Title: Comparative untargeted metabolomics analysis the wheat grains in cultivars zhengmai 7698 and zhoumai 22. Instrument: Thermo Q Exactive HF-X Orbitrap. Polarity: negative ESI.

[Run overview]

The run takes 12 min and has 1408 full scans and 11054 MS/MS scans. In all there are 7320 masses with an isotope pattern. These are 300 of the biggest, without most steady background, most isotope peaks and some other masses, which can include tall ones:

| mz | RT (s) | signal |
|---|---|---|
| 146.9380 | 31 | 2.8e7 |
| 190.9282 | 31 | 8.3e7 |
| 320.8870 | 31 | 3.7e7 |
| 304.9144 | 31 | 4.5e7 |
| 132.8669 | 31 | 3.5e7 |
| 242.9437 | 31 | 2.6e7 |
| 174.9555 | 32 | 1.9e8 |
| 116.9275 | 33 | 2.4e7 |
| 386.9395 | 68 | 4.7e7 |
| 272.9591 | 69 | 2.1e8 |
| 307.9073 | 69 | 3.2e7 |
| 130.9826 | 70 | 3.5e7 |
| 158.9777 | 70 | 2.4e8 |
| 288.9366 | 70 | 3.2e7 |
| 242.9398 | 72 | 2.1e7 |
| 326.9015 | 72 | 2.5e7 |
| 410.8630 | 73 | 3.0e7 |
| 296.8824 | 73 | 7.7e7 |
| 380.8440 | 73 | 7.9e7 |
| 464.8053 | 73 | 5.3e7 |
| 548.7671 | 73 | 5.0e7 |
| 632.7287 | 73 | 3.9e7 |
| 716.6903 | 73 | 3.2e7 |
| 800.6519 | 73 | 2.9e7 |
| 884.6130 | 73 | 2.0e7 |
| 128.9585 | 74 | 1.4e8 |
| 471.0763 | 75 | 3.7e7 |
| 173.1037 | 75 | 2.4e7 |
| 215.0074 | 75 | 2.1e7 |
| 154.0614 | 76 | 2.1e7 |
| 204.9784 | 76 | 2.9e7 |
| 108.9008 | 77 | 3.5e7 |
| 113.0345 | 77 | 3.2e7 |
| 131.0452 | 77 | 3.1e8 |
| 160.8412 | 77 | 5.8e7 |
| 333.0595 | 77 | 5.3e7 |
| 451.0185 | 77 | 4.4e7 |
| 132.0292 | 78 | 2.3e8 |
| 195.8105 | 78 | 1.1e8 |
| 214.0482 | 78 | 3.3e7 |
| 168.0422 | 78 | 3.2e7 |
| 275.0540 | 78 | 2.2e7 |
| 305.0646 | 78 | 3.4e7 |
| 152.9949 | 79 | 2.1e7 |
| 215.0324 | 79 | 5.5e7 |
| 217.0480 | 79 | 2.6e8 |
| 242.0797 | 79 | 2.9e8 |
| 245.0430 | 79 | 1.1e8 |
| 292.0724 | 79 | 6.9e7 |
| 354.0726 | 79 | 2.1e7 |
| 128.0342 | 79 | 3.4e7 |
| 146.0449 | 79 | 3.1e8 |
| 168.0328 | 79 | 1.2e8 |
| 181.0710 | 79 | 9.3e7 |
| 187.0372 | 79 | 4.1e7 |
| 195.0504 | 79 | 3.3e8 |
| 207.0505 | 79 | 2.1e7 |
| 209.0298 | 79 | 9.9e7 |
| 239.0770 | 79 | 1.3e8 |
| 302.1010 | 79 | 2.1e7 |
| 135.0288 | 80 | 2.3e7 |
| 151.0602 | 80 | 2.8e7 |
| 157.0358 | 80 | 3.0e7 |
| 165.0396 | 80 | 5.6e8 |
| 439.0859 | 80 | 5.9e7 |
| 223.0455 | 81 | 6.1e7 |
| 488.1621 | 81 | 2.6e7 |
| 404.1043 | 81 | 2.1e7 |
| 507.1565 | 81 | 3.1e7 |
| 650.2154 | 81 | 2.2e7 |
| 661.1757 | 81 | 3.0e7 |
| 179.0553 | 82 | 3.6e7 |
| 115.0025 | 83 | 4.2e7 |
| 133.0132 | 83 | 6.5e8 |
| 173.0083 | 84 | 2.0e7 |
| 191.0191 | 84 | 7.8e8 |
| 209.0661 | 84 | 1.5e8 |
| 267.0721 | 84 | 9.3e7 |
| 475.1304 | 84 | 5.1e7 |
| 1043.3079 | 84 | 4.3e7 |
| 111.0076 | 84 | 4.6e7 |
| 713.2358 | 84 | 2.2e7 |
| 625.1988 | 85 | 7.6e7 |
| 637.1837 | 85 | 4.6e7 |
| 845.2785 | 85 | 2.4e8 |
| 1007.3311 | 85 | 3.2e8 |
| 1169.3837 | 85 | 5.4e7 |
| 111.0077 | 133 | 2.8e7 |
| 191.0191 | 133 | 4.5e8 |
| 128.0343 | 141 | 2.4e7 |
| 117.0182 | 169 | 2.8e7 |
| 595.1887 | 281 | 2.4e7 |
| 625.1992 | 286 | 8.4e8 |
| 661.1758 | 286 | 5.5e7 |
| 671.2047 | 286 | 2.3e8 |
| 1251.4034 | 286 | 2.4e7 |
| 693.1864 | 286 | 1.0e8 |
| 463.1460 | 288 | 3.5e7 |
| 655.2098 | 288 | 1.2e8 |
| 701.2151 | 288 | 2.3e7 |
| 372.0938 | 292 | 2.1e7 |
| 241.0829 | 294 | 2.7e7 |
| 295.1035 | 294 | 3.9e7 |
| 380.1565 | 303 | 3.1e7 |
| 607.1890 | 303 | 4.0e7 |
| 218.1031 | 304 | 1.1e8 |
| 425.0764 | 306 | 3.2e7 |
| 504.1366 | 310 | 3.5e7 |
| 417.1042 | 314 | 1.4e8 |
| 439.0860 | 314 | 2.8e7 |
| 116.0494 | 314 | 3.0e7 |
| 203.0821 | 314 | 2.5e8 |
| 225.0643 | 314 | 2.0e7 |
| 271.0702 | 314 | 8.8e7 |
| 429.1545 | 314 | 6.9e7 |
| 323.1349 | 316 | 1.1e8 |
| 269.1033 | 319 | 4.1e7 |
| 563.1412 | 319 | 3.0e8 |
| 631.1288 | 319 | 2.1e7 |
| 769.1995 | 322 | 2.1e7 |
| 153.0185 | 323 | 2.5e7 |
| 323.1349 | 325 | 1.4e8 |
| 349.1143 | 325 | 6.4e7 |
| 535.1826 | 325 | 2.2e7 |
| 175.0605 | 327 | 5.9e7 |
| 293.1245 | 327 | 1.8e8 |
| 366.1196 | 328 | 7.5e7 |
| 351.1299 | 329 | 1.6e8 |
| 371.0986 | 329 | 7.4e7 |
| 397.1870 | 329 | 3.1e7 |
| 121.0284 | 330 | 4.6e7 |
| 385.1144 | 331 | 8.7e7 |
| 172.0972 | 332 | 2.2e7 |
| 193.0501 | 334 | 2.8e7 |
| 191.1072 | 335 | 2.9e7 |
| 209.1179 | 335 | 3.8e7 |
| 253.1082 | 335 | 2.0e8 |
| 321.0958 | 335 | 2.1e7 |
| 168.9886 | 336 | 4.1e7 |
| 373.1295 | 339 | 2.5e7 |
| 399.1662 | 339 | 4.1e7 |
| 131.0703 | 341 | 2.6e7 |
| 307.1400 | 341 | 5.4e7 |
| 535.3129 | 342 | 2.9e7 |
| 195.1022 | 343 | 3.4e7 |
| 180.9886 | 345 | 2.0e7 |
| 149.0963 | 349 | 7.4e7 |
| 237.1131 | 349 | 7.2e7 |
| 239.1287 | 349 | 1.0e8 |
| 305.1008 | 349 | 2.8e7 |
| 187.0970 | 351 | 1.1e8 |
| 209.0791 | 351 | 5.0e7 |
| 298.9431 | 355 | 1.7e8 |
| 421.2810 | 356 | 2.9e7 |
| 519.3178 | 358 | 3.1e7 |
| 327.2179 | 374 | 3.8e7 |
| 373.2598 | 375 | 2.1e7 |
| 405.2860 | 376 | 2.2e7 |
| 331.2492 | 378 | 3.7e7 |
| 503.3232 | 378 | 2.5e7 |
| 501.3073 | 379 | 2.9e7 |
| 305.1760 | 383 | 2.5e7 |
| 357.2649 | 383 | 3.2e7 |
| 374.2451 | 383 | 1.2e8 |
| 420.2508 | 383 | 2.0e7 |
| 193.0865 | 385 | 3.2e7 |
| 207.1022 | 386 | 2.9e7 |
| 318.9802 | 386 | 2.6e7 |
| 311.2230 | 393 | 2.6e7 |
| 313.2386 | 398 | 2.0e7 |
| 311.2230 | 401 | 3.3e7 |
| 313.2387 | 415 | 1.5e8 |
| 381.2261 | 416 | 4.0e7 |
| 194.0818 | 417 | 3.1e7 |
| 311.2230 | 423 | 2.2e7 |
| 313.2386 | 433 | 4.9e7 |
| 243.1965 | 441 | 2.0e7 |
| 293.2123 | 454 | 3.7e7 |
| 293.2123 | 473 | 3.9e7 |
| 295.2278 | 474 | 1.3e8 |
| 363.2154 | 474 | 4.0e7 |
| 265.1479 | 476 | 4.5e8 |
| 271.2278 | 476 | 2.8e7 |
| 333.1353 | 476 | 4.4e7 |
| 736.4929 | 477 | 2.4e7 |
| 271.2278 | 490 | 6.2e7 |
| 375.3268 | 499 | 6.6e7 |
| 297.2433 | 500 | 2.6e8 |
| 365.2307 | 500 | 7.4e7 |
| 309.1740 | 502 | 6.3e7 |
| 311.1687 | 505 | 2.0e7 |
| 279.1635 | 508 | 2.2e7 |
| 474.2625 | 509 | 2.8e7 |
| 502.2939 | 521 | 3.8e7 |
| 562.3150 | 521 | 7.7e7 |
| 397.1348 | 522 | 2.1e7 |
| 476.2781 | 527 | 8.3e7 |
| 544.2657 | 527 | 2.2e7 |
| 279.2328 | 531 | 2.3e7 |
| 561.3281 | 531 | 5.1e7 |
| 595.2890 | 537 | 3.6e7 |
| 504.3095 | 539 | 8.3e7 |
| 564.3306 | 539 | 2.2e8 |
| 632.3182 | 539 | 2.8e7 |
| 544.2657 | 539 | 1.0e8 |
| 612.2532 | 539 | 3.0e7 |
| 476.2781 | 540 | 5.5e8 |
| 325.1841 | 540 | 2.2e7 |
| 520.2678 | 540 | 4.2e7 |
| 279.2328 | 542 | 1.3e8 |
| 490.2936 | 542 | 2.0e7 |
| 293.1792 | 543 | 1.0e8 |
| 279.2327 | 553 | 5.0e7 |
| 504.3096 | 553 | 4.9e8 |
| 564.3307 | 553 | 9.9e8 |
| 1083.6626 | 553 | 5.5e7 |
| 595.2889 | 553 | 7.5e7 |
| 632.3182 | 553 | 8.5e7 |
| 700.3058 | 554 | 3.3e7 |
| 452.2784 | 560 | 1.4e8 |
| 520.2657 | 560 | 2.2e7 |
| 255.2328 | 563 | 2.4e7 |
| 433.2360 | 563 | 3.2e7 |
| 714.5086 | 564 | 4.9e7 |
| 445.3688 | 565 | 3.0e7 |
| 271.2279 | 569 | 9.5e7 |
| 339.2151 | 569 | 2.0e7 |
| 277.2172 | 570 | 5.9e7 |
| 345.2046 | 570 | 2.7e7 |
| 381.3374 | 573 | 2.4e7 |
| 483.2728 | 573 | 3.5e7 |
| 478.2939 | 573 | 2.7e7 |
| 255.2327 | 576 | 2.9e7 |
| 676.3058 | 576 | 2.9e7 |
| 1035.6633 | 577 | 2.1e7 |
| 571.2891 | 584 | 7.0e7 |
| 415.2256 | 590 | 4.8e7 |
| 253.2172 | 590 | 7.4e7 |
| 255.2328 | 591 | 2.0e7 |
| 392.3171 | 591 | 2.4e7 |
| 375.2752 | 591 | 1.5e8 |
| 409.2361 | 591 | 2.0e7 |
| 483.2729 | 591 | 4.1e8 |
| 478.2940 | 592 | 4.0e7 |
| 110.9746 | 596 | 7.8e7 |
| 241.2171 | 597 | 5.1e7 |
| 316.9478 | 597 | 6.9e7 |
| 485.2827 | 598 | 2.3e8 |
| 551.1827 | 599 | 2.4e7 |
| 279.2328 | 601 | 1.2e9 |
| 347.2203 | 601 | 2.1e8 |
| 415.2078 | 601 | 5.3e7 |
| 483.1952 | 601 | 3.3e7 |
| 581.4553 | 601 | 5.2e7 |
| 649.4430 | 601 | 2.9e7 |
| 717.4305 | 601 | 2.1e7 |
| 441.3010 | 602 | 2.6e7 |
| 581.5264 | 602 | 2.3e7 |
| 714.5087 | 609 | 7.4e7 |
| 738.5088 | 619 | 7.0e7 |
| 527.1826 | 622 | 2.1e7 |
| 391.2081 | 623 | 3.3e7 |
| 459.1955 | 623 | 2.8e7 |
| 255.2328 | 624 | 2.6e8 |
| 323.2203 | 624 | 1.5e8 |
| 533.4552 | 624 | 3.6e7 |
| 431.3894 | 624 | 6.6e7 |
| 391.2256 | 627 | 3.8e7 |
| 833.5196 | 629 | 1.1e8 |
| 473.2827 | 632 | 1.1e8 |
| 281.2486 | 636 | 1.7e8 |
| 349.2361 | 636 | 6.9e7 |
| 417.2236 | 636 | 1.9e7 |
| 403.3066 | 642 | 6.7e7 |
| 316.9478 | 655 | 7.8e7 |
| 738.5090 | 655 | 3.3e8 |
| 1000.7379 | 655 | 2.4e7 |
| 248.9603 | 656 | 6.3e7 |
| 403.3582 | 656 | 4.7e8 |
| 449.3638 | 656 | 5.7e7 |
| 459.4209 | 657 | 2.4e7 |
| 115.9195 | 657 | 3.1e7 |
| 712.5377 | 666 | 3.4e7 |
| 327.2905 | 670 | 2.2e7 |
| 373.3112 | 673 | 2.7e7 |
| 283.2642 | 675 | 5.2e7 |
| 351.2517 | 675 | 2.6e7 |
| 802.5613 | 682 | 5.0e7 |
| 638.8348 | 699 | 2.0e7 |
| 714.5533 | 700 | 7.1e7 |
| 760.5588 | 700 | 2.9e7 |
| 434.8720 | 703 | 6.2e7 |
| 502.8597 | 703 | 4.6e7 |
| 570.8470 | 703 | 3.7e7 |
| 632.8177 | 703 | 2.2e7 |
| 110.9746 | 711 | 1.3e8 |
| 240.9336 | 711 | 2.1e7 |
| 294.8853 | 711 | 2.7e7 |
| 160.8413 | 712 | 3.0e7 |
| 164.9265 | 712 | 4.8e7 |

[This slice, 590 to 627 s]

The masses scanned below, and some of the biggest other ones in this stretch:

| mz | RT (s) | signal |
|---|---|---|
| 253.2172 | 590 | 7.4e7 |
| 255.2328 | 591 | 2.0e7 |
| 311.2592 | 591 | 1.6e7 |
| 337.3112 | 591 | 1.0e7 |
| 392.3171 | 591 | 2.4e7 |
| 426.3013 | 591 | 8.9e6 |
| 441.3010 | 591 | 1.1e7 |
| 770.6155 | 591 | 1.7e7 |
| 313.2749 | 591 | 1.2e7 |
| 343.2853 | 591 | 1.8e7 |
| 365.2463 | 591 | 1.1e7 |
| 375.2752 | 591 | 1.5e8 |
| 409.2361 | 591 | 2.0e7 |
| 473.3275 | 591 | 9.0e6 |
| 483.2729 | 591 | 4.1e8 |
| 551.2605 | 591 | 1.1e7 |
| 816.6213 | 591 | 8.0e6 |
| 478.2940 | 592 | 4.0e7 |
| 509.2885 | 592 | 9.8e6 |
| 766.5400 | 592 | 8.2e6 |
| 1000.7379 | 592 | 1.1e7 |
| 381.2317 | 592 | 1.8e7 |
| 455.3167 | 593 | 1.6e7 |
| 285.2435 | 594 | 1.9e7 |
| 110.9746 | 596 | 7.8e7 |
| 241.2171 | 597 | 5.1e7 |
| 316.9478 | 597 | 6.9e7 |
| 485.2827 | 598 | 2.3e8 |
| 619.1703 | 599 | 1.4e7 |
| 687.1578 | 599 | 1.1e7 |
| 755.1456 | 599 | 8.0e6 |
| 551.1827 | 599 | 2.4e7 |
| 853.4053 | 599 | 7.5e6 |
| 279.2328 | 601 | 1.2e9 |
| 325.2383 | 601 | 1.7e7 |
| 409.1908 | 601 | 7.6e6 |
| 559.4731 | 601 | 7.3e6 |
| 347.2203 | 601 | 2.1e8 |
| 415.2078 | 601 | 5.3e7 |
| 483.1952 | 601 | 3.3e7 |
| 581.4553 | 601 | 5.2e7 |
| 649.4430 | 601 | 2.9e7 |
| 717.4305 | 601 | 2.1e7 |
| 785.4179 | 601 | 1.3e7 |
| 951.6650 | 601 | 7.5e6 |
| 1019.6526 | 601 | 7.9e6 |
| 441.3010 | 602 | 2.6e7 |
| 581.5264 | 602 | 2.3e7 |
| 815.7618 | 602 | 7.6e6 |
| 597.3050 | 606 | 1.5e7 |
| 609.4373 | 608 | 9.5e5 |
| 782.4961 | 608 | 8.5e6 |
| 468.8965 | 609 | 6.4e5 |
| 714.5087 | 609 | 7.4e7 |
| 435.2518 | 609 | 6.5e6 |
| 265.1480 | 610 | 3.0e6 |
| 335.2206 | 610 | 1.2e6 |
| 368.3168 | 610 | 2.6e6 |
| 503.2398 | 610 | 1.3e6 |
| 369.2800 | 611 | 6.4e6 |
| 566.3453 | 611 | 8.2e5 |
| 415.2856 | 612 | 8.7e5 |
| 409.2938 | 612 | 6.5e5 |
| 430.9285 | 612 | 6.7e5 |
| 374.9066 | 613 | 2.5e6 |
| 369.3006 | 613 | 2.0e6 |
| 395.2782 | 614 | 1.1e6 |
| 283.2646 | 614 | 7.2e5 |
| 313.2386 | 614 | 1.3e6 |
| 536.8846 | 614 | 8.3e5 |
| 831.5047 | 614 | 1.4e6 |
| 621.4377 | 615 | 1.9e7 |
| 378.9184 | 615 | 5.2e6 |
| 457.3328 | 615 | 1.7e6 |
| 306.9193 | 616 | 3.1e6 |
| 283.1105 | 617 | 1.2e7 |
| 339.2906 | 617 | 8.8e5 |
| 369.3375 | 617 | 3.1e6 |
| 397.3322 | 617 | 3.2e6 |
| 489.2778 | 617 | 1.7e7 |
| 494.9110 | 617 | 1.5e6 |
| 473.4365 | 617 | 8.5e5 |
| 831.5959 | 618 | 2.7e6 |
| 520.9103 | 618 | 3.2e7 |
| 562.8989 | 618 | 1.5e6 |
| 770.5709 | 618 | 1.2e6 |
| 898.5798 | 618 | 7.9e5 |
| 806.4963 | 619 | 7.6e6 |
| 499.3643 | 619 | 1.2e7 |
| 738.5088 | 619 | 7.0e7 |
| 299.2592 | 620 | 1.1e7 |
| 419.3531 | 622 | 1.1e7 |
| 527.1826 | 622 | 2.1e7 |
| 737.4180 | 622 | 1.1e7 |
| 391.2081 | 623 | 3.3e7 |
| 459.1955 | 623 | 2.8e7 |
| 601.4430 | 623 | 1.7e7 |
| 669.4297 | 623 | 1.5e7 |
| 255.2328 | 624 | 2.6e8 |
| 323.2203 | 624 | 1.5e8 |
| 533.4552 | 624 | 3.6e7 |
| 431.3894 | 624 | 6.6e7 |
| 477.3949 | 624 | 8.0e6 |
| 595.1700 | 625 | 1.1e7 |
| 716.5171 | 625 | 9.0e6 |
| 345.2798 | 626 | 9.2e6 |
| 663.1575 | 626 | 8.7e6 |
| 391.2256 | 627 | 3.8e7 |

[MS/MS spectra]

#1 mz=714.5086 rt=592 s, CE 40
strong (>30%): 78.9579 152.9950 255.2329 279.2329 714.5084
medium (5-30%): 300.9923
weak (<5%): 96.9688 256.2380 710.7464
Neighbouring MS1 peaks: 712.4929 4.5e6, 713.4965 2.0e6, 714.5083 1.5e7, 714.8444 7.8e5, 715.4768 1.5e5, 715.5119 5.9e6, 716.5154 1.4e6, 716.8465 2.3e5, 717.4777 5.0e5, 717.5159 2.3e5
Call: Lipid: PE 16:0_18:2 (C39H74NO8P, [M-H]-).
Assigned peaks: 78.9579 = O3P- | 152.9950 = C3H6O5P- | 714.5084 = C39H73NO8P- precursor

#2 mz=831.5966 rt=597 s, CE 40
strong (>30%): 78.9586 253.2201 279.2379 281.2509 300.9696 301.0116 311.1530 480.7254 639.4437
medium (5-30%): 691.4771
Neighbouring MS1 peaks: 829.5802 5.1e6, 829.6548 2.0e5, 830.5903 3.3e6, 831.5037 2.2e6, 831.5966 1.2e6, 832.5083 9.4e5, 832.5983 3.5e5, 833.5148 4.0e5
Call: Ion formula probably C45H85NO10P-. What was isolated is the M+1 isotope of that ion. The spectrum may be mixed.

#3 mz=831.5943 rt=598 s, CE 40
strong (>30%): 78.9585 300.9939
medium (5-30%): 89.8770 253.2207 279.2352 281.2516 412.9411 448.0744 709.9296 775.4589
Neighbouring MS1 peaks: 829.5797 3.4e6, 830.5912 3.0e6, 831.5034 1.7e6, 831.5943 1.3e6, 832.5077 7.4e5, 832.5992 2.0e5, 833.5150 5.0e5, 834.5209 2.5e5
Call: Ion formula probably C45H85NO10P-. What was isolated is the M+1 isotope of that ion. The spectrum may be mixed.

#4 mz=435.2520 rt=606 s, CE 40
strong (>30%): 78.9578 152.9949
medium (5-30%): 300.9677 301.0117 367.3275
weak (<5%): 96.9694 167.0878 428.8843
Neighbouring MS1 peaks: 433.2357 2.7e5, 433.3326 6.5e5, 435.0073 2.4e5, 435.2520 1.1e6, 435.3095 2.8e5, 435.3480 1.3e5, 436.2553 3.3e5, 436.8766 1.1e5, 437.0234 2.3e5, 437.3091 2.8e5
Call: C21H40O7P-; most likely C21H41O7P as [M-H]-. No structure assigned. Class: Glycerophospholipids.
Assigned peaks: 78.9578 = O3P- | 152.9949 = C3H6O5P-

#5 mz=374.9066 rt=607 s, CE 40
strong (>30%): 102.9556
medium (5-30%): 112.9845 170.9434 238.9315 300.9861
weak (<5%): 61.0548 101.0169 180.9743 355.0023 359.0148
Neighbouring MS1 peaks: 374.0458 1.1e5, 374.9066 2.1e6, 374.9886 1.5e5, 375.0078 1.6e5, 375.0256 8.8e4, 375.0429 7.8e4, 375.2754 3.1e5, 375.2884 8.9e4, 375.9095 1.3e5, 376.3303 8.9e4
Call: Probably not a sample metabolite as such: salt cluster ion, C5H5O10ClNa5-. This scan alone may not settle the call.

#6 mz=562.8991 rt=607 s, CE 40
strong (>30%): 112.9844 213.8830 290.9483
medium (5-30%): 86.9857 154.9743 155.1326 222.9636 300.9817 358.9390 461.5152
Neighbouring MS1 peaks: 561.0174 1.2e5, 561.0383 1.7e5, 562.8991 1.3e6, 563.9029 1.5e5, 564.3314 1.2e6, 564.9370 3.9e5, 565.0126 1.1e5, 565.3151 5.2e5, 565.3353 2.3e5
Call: Likely inorganic or metal-containing ion.

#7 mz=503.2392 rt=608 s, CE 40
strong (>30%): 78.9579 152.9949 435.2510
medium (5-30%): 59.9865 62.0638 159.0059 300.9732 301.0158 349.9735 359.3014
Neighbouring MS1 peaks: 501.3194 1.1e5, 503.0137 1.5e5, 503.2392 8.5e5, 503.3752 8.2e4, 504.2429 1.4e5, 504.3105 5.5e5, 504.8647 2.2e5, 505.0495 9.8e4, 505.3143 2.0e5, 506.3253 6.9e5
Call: Appears at about the same time as scan 4, and the two masses fit one molecule, C21H41O7P, as [M-H]- there and [M-H+HCOONa]- here. A weak lead: LPA 18:1, C21H41O7P, [M-H+HCOONa]-. Another ion of the same compound would help confirm this.
Assigned peaks: 78.9579 = O3P-

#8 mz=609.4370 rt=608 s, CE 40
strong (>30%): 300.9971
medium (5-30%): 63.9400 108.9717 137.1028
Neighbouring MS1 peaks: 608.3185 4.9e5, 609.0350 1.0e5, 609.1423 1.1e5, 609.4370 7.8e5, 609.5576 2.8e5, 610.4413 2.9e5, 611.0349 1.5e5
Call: Ion formula probably C35H61O8-.

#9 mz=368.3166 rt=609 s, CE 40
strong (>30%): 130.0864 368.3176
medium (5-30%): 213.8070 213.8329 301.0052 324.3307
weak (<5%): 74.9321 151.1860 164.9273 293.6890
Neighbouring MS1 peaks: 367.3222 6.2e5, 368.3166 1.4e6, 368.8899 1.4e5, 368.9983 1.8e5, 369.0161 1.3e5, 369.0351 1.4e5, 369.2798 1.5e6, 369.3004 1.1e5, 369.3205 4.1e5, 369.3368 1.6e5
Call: Ranked ion formulas (unconfirmed): C22H42NO3-, score 0.28. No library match.

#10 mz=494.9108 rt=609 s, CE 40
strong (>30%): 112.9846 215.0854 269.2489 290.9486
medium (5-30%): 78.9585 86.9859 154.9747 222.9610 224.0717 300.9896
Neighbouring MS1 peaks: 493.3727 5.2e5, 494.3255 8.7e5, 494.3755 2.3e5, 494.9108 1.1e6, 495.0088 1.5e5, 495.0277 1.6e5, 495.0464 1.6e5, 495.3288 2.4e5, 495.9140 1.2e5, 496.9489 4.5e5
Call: Likely inorganic or metal-containing ion. The spectrum may be mixed.

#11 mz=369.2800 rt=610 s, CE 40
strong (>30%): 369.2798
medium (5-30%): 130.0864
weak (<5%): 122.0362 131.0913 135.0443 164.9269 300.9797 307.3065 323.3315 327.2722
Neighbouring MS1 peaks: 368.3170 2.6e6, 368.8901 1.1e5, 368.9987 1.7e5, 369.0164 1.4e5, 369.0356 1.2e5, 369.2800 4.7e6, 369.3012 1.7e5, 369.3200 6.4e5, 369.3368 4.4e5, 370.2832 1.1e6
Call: Formula: undetermined. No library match.

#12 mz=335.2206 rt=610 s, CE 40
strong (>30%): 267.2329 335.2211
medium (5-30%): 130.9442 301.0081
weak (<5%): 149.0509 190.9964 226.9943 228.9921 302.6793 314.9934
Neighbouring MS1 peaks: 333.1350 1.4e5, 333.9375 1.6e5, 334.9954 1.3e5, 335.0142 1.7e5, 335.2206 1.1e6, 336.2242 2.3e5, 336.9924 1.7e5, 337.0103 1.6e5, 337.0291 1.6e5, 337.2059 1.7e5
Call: Ion formula probably C20H31O4-.

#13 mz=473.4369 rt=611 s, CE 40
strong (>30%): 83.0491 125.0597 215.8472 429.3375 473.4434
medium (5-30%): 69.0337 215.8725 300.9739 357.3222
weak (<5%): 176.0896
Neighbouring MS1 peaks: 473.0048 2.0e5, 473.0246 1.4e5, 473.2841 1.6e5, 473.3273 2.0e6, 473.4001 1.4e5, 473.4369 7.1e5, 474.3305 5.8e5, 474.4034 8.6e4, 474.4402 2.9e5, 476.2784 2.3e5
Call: Formula: undetermined. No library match. The spectrum may be mixed.

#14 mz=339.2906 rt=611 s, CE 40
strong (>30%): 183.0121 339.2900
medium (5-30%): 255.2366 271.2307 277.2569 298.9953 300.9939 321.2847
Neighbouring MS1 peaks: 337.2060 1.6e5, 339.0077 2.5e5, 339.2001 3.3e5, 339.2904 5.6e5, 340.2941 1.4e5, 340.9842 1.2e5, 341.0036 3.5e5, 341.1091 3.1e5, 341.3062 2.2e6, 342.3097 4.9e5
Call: Ion formula probably C21H39O3-. The spectrum may be mixed.

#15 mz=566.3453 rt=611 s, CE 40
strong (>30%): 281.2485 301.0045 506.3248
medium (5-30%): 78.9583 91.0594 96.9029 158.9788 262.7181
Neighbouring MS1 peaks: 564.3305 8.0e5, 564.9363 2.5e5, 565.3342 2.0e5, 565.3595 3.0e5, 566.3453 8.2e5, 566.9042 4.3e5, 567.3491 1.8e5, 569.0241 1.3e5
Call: LPC 18:1, C26H52NO7P, [M+HCOO]-; lysophosphatidylcholine by its class-specific fragments. Double-bond position and branching are not determined.
Assigned peaks: 78.9583 = O3P- | 158.9788 = C4HNO6-•

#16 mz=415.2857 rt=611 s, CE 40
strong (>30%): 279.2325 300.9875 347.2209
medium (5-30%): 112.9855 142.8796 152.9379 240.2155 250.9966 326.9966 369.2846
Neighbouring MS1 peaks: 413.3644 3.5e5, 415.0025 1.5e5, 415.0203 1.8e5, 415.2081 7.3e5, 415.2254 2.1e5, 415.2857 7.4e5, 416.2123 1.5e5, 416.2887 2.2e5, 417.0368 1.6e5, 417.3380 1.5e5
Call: Composition C26H39O4-; not identified further. Another ion of the same compound would help confirm this. The spectrum may be mixed.

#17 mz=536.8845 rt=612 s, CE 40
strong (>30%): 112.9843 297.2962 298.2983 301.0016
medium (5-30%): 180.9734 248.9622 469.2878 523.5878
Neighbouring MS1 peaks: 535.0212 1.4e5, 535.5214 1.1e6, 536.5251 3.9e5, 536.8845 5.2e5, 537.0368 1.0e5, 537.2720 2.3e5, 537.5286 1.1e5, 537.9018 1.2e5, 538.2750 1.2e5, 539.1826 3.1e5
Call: Likely inorganic or metal-containing ion. This scan alone may not settle the call. The spectrum may be mixed.

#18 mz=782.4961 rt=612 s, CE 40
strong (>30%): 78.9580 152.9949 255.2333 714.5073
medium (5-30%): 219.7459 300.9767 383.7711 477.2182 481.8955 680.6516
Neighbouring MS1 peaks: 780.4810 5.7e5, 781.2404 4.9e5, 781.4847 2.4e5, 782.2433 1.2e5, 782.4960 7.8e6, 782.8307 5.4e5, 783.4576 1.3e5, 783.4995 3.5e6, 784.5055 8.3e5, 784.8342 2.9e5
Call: This mass peaks at the same time as that of scan 1, and together they fit one molecule, C39H74NO8P, as [M-H]- there and [M-H+HCOONa]- here. The ion is then C40H74NNaO10P-.

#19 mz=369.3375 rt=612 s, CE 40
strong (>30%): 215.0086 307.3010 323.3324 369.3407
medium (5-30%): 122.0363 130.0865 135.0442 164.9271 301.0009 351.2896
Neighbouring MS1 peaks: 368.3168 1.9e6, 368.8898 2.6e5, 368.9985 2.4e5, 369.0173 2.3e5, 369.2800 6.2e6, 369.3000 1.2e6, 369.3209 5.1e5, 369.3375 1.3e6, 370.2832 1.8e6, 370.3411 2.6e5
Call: Formula: undetermined. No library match. The spectrum may be mixed.

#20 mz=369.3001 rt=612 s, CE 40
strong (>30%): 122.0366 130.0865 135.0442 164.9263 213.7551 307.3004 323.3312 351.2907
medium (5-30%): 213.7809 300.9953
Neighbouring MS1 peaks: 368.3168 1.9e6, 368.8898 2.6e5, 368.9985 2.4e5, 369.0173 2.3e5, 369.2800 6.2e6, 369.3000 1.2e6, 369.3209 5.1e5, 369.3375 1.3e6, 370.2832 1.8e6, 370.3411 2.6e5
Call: Ion formula probably C22H41O4-. The spectrum may be mixed.

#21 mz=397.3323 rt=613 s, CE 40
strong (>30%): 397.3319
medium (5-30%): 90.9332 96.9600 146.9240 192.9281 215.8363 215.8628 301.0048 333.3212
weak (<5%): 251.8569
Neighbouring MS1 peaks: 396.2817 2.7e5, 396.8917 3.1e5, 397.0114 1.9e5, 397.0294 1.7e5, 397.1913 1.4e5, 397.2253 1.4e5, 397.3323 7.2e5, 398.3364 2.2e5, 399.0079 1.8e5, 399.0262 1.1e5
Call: Ion formula probably C24H45O4-. The spectrum may be mixed.

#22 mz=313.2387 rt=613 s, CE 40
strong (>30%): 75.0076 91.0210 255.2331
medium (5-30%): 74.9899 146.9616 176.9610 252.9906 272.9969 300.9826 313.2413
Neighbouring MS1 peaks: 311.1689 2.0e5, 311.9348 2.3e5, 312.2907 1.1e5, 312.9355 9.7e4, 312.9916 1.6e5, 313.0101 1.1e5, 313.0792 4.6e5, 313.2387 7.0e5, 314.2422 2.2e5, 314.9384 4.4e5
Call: Composition C18H33O4-; not identified further. This scan alone may not settle the call. The spectrum may be mixed.

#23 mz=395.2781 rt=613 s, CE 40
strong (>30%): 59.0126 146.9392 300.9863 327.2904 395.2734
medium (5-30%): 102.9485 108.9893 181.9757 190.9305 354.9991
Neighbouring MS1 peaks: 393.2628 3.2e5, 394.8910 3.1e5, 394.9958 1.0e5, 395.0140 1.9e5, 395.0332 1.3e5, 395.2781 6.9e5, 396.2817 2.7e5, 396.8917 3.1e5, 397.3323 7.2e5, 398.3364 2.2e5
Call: Ion formula probably C21H40NaO5-. Another ion of the same compound would help confirm this. The spectrum may be mixed.

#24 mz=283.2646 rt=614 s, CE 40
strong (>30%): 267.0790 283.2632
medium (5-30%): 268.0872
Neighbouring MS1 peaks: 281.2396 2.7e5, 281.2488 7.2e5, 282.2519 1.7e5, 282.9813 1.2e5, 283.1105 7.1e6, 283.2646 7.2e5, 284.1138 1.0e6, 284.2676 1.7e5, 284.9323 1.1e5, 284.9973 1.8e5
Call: Ion formula probably C18H35O2-. This scan alone may not settle the call. The spectrum may be mixed.

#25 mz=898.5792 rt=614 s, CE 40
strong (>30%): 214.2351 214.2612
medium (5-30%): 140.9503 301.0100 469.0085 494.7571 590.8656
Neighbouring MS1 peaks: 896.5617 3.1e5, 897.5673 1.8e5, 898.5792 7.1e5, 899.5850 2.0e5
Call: Ion formula probably C46H86NNaO12P-. Another ion of the same compound would help confirm this. Much of the strong signal is not assigned to this ion.

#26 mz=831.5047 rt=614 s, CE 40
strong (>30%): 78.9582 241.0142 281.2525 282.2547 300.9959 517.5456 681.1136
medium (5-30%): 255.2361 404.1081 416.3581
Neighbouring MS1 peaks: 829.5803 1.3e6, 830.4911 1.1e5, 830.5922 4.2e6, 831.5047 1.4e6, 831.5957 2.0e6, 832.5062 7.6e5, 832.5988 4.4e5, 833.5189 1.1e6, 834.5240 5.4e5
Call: Composition C43H76O13P-; not identified further. This scan alone may not settle the call. The spectrum may be mixed.

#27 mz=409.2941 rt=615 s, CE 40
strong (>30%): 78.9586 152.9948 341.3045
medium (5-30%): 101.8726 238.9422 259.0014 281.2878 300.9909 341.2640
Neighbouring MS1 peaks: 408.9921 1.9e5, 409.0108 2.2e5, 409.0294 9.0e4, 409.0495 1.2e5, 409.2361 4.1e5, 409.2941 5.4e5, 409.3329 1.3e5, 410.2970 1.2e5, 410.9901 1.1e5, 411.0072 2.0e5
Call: Ion formula probably C22H42NaO5-. Another ion of the same compound would help confirm this. The spectrum may be mixed.

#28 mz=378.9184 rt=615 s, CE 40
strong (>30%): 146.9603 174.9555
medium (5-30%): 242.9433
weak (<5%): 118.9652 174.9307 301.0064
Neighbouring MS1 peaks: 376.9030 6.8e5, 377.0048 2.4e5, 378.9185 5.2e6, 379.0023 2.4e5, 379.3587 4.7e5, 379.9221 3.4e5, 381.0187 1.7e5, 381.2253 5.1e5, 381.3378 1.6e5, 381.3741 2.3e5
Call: Likely inorganic or metal-containing ion.

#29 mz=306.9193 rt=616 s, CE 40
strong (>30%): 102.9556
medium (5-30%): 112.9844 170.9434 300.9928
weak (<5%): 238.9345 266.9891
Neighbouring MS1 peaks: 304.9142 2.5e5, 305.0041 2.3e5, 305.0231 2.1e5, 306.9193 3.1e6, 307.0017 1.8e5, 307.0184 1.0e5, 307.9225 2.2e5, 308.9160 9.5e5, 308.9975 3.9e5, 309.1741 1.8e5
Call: Likely inorganic or metal-containing ion.

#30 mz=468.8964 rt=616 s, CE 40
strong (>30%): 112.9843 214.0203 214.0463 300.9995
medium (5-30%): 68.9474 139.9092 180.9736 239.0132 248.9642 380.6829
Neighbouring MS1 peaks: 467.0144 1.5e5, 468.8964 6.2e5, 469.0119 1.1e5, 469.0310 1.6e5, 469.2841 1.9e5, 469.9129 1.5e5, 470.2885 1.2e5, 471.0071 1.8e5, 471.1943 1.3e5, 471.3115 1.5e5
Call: Likely inorganic or metal-containing ion. This scan alone may not settle the call.

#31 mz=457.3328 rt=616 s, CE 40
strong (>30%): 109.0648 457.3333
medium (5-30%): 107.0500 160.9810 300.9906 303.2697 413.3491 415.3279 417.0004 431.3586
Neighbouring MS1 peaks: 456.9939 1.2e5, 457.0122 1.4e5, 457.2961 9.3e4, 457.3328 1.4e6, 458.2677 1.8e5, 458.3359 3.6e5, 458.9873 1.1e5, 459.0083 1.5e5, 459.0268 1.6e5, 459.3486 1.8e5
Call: Formula: undetermined. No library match.

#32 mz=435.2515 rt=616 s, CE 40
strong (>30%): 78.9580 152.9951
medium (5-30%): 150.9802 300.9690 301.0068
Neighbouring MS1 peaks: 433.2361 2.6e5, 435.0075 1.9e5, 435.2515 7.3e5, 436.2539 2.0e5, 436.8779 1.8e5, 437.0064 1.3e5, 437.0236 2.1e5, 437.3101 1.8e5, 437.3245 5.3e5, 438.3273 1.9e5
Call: Elutes with scan 7, and the two masses fit one molecule, C21H41O7P, as [M-H+HCOONa]- there and [M-H]- here. That would make the ion C21H40O7P-.
Assigned peaks: 78.9580 = O3P- | 152.9951 = C3H6O5P-

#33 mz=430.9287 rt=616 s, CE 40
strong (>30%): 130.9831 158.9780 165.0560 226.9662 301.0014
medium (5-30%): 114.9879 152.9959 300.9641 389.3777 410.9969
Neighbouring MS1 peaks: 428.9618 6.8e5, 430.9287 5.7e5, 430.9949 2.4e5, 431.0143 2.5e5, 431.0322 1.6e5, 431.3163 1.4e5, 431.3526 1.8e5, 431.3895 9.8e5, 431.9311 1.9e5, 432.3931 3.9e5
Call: Likely inorganic or metal-containing ion. The spectrum may be mixed.

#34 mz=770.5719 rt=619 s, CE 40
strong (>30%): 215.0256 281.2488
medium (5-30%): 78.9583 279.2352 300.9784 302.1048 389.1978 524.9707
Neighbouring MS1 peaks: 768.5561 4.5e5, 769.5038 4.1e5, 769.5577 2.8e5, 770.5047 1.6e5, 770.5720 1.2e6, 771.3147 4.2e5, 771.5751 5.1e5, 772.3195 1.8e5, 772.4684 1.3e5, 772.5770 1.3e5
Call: Ion formula probably C43H81NO8P-.

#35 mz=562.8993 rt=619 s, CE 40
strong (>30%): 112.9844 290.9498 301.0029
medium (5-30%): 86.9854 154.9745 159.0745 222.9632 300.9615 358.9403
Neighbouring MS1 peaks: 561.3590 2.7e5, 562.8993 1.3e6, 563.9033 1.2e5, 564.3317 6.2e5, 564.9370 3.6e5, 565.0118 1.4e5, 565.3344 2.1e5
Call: Likely inorganic or metal-containing ion.

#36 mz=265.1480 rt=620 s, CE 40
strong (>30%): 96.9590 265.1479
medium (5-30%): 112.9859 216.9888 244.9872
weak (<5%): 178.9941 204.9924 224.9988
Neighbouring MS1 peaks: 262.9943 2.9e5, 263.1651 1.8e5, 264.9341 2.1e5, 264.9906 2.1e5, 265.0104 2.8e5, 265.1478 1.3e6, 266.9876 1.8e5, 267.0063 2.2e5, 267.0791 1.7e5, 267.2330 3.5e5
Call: Ranked ion formulas (unconfirmed): C12H25O4S-, score 0.41. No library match.

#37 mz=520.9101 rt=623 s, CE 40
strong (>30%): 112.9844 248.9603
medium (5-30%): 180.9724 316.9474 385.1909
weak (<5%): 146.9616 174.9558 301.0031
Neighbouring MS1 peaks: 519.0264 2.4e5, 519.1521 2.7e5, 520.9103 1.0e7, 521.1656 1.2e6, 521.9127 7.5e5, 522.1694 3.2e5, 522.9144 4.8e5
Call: Likely inorganic or metal-containing ion.

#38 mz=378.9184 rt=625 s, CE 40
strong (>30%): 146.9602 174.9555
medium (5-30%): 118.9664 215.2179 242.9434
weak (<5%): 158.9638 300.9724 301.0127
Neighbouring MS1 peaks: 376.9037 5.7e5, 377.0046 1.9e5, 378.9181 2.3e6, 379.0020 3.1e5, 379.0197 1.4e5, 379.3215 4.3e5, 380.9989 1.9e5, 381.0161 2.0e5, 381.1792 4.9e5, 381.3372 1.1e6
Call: Likely inorganic or metal-containing ion.

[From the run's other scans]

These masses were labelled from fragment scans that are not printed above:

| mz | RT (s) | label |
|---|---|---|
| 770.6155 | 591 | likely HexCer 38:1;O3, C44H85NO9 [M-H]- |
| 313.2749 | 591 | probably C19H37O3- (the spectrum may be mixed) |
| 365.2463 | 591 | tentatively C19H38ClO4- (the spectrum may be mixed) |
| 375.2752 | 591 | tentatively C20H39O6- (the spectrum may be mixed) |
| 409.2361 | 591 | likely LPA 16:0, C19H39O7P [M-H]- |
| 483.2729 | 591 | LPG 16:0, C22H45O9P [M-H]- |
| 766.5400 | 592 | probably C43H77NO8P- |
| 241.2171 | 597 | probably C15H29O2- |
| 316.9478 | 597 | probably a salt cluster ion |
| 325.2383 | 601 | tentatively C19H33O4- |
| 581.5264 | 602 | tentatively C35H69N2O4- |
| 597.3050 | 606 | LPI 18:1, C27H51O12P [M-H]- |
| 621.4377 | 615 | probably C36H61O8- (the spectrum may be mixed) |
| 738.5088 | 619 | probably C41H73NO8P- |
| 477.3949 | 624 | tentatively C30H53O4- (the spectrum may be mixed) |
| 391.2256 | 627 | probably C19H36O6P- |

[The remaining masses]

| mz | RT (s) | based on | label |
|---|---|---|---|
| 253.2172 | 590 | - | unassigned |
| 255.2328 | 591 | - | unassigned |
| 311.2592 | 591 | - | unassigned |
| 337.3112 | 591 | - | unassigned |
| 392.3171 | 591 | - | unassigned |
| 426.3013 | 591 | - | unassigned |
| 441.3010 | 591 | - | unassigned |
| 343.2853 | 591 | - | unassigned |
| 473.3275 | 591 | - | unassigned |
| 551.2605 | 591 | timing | probably [M-H+HCOONa]- of the molecule that gives 483.2729 (LPG 16:0) |
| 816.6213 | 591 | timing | probably [M+HCOO]- of the molecule that gives 770.6155 (likely HexCer 38:1;O3) |
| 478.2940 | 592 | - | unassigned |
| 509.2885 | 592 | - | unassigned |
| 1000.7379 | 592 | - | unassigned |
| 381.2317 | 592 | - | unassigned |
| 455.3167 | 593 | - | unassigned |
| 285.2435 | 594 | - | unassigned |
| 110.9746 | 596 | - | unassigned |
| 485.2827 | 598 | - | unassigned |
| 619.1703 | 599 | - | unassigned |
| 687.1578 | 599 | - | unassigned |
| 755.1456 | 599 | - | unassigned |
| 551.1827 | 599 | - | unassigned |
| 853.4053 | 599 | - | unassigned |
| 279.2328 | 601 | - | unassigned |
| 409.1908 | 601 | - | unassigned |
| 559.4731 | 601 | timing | probably [2M-H]- of the molecule that gives 325.2383 (tentatively C18H32O2) |
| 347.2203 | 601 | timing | probably [M-H+HCOONa]- of the molecule that gives 325.2383 (tentatively C18H32O2) |
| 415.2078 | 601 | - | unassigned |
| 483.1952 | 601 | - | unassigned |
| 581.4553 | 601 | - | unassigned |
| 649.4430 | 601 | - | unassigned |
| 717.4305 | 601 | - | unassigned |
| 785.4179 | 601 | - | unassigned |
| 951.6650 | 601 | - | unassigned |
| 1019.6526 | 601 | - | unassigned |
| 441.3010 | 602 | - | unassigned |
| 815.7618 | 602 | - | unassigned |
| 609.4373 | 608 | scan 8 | tentatively C35H61O8- |
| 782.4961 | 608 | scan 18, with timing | probably [M-H+HCOONa]- of the molecule that gives 714.5087 (PE 16:0_18:2) |
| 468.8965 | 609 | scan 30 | probably an inorganic or metal-containing ion |
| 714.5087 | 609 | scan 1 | PE 16:0_18:2, C39H74NO8P [M-H]- |
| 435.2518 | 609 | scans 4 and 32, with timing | probably [M-H]- of the molecule that gives 503.2398 (tentatively LPA 18:1) |
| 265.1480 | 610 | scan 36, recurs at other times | unassigned (perhaps background, or a peak's tail) |
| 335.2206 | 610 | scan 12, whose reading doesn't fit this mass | unassigned |
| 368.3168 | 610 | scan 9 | unassigned |
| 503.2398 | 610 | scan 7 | tentatively LPA 18:1, C21H41O7P [M-H+HCOONa]- |
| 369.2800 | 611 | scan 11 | unassigned |
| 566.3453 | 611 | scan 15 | LPC 18:1, C26H52NO7P [M+HCOO]- |
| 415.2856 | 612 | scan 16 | probably C26H39O4- (the spectrum may be mixed) |
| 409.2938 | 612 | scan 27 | tentatively C22H42NaO5- (the spectrum may be mixed) |
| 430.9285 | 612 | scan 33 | probably an inorganic or metal-containing ion |
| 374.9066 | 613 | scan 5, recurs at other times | probably a salt cluster ion (perhaps background, or a peak's tail) |
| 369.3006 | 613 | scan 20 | tentatively C22H41O4- (the spectrum may be mixed) |
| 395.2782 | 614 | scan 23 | tentatively C21H40NaO5- (the spectrum may be mixed) |
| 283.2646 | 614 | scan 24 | tentatively C18H35O2- (the spectrum may be mixed) |
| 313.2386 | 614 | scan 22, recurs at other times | probably C18H33O4- (the spectrum may be mixed) (perhaps background, or a peak's tail) |
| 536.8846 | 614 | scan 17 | probably an inorganic or metal-containing ion |
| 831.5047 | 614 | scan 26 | probably C43H76O13P- (the spectrum may be mixed) |
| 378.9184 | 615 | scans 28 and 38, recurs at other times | probably an inorganic or metal-containing ion (perhaps background, or a peak's tail) |
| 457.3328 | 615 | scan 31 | unassigned |
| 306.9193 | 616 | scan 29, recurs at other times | probably an inorganic or metal-containing ion (perhaps background, or a peak's tail) |
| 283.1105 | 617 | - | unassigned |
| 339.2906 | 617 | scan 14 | tentatively C21H39O3- (the spectrum may be mixed) |
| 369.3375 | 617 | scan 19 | unassigned |
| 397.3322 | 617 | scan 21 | tentatively C24H45O4- (the spectrum may be mixed) |
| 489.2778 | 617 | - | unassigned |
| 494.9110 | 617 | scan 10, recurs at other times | probably an inorganic or metal-containing ion (perhaps background, or a peak's tail) |
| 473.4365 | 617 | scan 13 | unassigned |
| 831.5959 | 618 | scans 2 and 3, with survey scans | probably an isotope peak of 830.5923 |
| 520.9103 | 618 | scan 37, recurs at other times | probably an inorganic or metal-containing ion (perhaps background, or a peak's tail) |
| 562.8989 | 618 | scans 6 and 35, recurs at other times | probably an inorganic or metal-containing ion (perhaps background, or a peak's tail) |
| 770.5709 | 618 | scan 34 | tentatively C43H81NO8P- |
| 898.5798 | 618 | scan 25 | tentatively C46H86NNaO12P- (the spectrum may be mixed) |
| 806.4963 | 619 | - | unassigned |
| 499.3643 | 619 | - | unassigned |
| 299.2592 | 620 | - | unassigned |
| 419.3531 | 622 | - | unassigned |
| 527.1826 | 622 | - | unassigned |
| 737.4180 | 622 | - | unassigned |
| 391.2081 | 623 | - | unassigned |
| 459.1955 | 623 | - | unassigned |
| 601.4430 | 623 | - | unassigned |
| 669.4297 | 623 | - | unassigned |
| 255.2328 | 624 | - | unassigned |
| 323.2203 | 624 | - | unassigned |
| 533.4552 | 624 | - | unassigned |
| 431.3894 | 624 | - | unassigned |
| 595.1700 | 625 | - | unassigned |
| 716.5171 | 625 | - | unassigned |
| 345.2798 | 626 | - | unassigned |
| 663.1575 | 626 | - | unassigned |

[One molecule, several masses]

- At 591 s, 2 masses probably come from one molecule, likely HexCer 38:1;O3 (C44H85NO9): 770.6155 [M-H]- and 816.6213 [M+HCOO]-.
- At 591 s, 2 masses probably come from one molecule, LPG 16:0 (C22H45O9P): 483.2729 [M-H]- and 551.2605 [M-H+HCOONa]-.
- At 601 s, 3 masses probably come from one molecule, C18H32O2: 325.2383 [M+HCOO]-, 347.2203 [M-H+HCOONa]- and 559.4731 [2M-H]-.
- At 609 s, 2 masses probably come from one molecule, PE 16:0_18:2 (C39H74NO8P): 714.5087 [M-H]- and 782.4961 [M-H+HCOONa]-.
- At 610 s, 2 masses probably come from one molecule, tentatively LPA 18:1 (C21H41O7P): 503.2398 [M-H+HCOONa]- and 435.2518 [M-H]-.